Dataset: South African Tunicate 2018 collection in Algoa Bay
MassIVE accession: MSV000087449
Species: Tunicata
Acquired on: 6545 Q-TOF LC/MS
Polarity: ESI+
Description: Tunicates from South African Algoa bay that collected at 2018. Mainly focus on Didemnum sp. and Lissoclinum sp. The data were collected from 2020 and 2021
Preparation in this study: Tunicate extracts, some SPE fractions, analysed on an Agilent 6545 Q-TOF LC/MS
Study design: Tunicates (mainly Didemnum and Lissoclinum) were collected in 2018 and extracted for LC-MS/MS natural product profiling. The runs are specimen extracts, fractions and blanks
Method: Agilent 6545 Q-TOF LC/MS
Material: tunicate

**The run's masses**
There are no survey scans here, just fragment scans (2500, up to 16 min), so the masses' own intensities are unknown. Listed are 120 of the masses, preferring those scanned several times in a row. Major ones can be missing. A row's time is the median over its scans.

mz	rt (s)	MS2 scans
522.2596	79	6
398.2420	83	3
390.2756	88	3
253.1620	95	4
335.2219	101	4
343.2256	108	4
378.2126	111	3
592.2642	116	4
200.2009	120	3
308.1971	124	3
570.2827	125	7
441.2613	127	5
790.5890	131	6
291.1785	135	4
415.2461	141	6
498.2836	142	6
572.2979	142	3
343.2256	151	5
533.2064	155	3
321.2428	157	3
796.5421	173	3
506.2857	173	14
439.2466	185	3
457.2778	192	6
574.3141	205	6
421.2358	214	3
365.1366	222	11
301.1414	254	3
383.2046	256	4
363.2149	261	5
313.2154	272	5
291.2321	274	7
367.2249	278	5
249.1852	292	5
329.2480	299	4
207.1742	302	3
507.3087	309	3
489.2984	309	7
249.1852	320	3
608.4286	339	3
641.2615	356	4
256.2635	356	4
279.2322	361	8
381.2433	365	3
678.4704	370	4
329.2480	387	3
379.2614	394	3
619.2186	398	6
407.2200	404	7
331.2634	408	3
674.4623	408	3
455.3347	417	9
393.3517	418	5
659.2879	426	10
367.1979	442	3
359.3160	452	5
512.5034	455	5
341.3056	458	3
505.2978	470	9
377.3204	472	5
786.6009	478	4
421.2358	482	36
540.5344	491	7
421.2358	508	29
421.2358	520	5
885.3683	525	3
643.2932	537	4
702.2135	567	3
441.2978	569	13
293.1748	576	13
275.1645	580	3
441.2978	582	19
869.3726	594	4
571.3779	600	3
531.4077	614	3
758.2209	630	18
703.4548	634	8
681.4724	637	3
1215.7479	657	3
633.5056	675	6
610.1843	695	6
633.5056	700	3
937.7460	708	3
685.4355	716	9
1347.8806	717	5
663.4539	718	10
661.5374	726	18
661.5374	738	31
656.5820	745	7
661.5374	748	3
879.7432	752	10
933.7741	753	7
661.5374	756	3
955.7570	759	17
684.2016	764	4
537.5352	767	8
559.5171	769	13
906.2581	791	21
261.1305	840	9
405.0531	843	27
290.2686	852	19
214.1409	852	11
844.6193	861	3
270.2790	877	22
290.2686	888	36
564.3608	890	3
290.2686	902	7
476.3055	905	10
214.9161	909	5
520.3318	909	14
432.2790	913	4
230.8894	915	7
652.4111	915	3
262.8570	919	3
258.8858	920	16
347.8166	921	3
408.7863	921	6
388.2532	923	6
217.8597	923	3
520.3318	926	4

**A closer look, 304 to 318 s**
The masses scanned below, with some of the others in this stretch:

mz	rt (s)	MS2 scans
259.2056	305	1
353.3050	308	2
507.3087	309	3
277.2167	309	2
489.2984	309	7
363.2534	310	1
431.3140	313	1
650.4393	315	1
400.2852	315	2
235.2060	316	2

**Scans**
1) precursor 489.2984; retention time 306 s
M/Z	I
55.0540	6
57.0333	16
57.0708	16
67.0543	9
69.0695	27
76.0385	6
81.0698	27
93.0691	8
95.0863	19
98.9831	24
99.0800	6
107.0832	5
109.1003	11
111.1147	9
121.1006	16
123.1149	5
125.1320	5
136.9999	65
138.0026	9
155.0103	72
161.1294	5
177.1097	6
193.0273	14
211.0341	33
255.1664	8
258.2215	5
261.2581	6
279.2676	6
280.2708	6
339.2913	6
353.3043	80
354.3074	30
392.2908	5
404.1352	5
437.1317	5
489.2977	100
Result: Low-mass fragments fit 125.1320 C9H17+, 121.1006 C9H13+, 109.1003 C8H13+, 95.0863 C7H11+, 93.0691 C7H9+, 81.0698 C6H9+, 76.0385 C2H6NO2+, 69.0695 C5H9+, 67.0543 C5H7+, 57.0333 C3H5O+, 55.0540 C4H7+. No confident formula. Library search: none.

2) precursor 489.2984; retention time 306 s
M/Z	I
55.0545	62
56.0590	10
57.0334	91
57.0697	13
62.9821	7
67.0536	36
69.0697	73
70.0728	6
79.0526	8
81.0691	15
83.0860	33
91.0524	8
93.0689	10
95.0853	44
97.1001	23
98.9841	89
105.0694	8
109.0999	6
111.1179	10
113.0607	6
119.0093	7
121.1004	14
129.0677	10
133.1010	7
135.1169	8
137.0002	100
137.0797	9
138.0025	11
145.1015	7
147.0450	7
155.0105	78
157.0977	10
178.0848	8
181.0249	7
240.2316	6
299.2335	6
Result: Low-mass fragments fit 145.1015 C11H13+, 135.1169 C10H15+, 133.1010 C10H13+, 121.1004 C9H13+, 105.0694 C8H9+, 95.0853 C7H11+, 83.0860 C6H11+, 81.0691 C6H9+, 69.0697 C5H9+, 67.0536 C5H7+, 57.0697 C4H9+, 57.0334 C3H5O+, 55.0545 C4H7+. No confident formula. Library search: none.

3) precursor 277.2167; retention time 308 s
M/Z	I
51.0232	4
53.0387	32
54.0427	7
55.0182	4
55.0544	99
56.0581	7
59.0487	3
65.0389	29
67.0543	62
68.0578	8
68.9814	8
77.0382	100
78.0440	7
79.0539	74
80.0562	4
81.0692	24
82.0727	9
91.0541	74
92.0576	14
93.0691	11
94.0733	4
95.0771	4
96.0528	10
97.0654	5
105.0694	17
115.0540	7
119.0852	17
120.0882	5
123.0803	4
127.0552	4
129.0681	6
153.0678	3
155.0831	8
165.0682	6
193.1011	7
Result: Ion C18H29O2+, likely [M+H]+ of C18H28O2; structure open. Likely class: Fatty Acyls.
Peaks:
- 53.0387: C4H5+
- 55.0182: C3H3O+
- 55.0544: C4H7+
- 65.0389: C5H5+
- 67.0543: C5H7+
- 77.0382: C6H5+
- 79.0539: C6H7+
- 81.0692: C6H9+
- 91.0541: C7H7+
- 93.0691: C7H9+
- 97.0654: C6H9O+
- 105.0694: C8H9+
- 115.0540: C9H7+
- 119.0852: C9H11+
- 123.0803: C8H11O+

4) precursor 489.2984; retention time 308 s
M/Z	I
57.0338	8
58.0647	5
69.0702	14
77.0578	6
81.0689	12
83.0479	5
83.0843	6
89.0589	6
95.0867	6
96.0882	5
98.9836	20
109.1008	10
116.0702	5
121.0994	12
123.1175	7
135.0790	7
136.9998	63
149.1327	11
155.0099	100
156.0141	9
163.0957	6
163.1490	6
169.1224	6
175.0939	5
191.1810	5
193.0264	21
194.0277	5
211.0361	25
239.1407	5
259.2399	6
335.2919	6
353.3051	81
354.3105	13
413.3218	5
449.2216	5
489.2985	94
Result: Low-mass fragments fit 169.1224 C10H17O2+, 149.1327 C11H17+, 123.1175 C9H15+, 116.0702 C5H10NO2+, 109.1008 C8H13+, 89.0589 C4H9O2+, 69.0702 C5H9+, 57.0338 C3H5O+. No confident formula. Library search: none.

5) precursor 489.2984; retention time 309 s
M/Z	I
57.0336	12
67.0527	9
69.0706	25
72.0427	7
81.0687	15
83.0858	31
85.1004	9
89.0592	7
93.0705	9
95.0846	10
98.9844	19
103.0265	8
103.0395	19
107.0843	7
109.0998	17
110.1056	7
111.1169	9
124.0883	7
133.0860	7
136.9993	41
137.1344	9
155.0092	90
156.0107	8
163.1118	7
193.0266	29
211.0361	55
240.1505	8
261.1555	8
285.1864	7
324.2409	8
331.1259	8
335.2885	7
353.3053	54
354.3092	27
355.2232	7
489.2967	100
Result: Low-mass fragments fit 163.1118 C11H15O+, 133.0860 C6H13O3+, 111.1169 C8H15+, 103.0395 C4H7O3+, 95.0846 C7H11+, 93.0705 C7H9+, 89.0592 C4H9O2+, 85.1004 C6H13+, 83.0858 C6H11+, 69.0706 C5H9+, 57.0336 C3H5O+. No confident formula. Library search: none.

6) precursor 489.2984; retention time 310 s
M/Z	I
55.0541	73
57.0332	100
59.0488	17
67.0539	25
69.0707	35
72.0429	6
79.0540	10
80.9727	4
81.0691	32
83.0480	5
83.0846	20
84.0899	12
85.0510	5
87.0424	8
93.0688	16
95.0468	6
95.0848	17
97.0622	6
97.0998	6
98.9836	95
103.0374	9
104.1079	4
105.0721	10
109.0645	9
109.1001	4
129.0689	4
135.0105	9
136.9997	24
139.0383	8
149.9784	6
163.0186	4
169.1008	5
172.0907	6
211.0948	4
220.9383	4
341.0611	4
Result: Low-mass fragments fit 95.0848 C7H11+, 83.0846 C6H11+, 81.0691 C6H9+, 79.0540 C6H7+, 69.0707 C5H9+, 67.0539 C5H7+, 59.0488 C3H7O+, 57.0332 C3H5O+, 55.0541 C4H7+. No confident formula. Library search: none.

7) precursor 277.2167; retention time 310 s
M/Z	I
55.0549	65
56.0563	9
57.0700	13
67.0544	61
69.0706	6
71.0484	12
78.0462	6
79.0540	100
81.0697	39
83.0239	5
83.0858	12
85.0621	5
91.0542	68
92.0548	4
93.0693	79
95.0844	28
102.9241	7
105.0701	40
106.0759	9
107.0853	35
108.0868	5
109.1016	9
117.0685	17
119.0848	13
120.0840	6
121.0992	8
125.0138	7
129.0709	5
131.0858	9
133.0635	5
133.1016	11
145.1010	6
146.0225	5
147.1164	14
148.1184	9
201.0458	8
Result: Composition C18H29O2+; not identified further.
Peaks:
- 55.0549: C4H7+
- 57.0700: C4H9+
- 67.0544: C5H7+
- 69.0706: C5H9+
- 71.0484: C4H7O+
- 79.0540: C6H7+
- 81.0697: C6H9+
- 83.0858: C6H11+
- 91.0542: C7H7+
- 93.0693: C7H9+
- 105.0701: C8H9+
- 107.0853: C8H11+
- 109.1016: C8H13+
- 119.0848: C9H11+
- 131.0858: C10H11+
- 133.1016: C10H13+
- 145.1010: C11H13+
- 147.1164: C11H15+

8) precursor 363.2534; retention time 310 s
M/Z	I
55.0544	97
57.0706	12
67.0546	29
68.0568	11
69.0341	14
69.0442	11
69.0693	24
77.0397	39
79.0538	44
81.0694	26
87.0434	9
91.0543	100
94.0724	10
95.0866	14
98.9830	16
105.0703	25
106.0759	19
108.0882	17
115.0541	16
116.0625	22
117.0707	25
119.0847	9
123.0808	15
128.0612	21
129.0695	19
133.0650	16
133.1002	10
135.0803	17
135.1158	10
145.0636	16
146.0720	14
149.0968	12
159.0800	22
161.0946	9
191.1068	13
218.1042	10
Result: Ion C22H35O4+, likely [M+H]+ of C22H34O4; structure open.
Peaks:
- 55.0544: C4H7+
- 57.0706: C4H9+
- 67.0546: C5H7+
- 69.0341: C4H5O+
- 69.0693: C5H9+
- 79.0538: C6H7+
- 81.0694: C6H9+
- 87.0434: C4H7O2+
- 91.0543: C7H7+
- 105.0703: C8H9+
- 115.0541: C9H7+
- 116.0625: C9H8+•
- 117.0707: C9H9+
- 119.0847: C9H11+
- 123.0808: C8H11O+
- 128.0612: C10H8+•
- 129.0695: C10H9+
- 133.0650: C9H9O+
- 133.1002: C10H13+
- 135.0803: C9H11O+
- 135.1158: C10H15+
- 146.0720: C10H10O+•
- 149.0968: C10H13O+
- 159.0800: C11H11O+
- 191.1068: C12H15O2+

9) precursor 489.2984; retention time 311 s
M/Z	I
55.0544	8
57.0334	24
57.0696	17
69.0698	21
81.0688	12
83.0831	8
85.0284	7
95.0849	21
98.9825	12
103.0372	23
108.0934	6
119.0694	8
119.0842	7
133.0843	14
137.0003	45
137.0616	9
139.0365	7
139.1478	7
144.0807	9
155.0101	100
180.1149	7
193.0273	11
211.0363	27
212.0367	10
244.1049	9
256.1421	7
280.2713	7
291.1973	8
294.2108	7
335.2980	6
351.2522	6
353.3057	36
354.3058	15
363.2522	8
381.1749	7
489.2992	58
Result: Low-mass fragments fit 144.0807 C10H10N+, 139.1478 C10H19+, 119.0694 C5H11O3+, 95.0849 C7H11+, 85.0284 C4H5O2+, 69.0698 C5H9+, 57.0696 C4H9+, 57.0334 C3H5O+, 55.0544 C4H7+. No confident formula. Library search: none.

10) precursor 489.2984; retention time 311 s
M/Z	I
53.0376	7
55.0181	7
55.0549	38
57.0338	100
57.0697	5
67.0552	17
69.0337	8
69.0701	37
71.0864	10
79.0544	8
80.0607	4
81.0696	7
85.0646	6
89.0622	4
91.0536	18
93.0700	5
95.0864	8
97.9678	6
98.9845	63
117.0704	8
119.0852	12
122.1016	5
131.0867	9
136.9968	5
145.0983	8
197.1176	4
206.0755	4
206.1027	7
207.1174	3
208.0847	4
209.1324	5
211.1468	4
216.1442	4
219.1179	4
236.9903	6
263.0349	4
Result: Low-mass fragments fit 119.0852 C9H11+, 117.0704 C9H9+, 95.0864 C7H11+, 91.0536 C7H7+, 81.0696 C6H9+, 79.0544 C6H7+, 69.0701 C5H9+, 69.0337 C4H5O+, 57.0697 C4H9+, 57.0338 C3H5O+, 55.0549 C4H7+, 55.0181 C3H3O+. No confident formula. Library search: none.

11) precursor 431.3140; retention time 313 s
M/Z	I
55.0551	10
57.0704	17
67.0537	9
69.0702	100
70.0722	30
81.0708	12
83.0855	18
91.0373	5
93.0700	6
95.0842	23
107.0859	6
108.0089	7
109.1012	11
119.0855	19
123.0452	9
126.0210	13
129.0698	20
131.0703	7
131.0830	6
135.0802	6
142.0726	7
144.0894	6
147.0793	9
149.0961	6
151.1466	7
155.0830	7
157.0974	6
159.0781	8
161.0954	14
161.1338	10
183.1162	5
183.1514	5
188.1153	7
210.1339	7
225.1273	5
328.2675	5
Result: Low-mass fragments fit 149.0961 C10H13O+, 131.0703 C6H11O3+, 129.0698 C10H9+, 119.0855 C9H11+, 109.1012 C8H13+, 107.0859 C8H11+, 93.0700 C7H9+, 83.0855 C6H11+, 69.0702 C5H9+, 67.0537 C5H7+, 57.0704 C4H9+. No confident formula. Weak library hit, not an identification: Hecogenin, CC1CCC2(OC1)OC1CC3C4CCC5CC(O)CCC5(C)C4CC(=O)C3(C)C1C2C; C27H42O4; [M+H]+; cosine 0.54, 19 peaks.

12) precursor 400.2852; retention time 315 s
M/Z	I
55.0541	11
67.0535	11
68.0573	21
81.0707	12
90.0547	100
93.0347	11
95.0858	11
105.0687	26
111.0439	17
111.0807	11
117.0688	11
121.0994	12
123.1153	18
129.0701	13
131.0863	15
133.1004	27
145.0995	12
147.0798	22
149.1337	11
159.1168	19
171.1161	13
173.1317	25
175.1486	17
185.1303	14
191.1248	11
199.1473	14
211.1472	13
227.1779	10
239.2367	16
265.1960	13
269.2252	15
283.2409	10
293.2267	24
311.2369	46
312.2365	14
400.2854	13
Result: Likely the lipid FA 22:6 amide of alanine (C25H37NO3, [M+H]+).
Peaks:
- 55.0541: C4H7+
- 67.0535: C5H7+
- 81.0707: C6H9+
- 90.0547: C3H8NO2+
- 95.0858: C7H11+
- 111.0439: C6H7O2+
- 111.0807: C7H11O+
- 129.0701: C10H9+
- 131.0863: C10H11+
- 133.1004: C10H13+
- 147.0798: C10H11O+
- 159.1168: C12H15+
- 171.1161: C13H15+
- 173.1317: C13H17+
- 175.1486: C13H19+
- 199.1473: C15H19+
- 211.1472: C16H19+
- 239.2367: C16H31O+
- 265.1960: C20H25+
- 269.2252: C20H29+
- 283.2409: C21H31+
- 293.2267: C22H29+
- 311.2369: C22H31O+
- 400.2854: C25H38NO3+ precursor

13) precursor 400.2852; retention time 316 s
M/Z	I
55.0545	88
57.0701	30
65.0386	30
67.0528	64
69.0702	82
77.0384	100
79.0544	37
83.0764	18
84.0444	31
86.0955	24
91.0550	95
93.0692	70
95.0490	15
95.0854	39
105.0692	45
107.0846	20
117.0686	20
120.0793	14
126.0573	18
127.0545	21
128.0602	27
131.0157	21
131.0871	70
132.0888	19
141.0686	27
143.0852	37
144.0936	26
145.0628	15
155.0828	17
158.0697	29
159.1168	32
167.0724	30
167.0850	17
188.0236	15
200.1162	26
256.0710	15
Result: Tentative composition C25H38NO3+.
Peaks:
- 55.0545: C4H7+
- 57.0701: C4H9+
- 65.0386: C5H5+
- 69.0702: C5H9+
- 77.0384: C6H5+
- 79.0544: C6H7+
- 84.0444: C4H6NO+
- 86.0955: C5H12N+
- 91.0550: C7H7+
- 93.0692: C7H9+
- 95.0490: C6H7O+
- 95.0854: C7H11+
- 105.0692: C8H9+
- 107.0846: C8H11+
- 127.0545: C10H7+
- 143.0852: C11H11+
- 144.0936: C11H12+•
- 159.1168: C12H15+
- 167.0724: C12H9N+•
- 167.0850: C13H11+

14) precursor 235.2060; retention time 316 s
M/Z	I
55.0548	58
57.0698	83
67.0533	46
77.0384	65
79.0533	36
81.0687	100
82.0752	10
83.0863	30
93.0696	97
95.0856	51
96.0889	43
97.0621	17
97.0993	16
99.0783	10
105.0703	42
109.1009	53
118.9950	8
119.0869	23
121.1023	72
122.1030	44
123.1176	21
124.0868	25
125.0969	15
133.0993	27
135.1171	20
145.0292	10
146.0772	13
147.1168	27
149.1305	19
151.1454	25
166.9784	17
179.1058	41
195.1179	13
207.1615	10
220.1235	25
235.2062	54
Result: Composition C16H27O+; not identified further.
Peaks:
- 55.0548: C4H7+
- 57.0698: C4H9+
- 67.0533: C5H7+
- 77.0384: C6H5+
- 79.0533: C6H7+
- 83.0863: C6H11+
- 93.0696: C7H9+
- 95.0856: C7H11+
- 105.0703: C8H9+
- 109.1009: C8H13+
- 123.1176: C9H15+
- 125.0969: C8H13O+
- 135.1171: C10H15+
- 147.1168: C11H15+
- 235.2062: C16H27O+ precursor
Possible structures for C16H26O [M+H]+ (probability):
- 6% CCC1(C)CCC(C)(C)C2=C1CC1(C)OC1C2
- 5% CC1CC(C)(C)C2=C(CC3(C)OC3C2)C1(C)C
- 89% not listed

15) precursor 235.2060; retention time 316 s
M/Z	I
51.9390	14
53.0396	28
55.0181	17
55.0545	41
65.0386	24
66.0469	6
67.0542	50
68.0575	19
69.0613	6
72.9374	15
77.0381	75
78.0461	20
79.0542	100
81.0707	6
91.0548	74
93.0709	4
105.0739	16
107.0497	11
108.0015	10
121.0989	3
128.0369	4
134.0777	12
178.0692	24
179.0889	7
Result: Composition C16H27O+; not identified further. This scan alone may not settle the call.
Peaks:
- 55.0181: C3H3O+
- 55.0545: C4H7+
- 65.0386: C5H5+
- 67.0542: C5H7+
- 77.0381: C6H5+
- 78.0461: C6H6+•
- 79.0542: C6H7+
- 81.0707: C6H9+
- 91.0548: C7H7+
- 107.0497: C7H7O+

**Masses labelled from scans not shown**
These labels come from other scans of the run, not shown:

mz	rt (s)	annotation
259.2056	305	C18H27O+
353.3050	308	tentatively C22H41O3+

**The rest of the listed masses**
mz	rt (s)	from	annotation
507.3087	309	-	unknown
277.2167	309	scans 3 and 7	probably C18H28O2 [M+H]+
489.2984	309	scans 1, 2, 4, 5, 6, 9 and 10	unknown
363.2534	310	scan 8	probably C22H34O4 [M+H]+
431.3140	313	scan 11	unknown
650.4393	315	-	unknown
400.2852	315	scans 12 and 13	likely FA 22:6 amide of alanine, C25H37NO3 [M+H]+
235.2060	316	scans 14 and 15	C16H27O+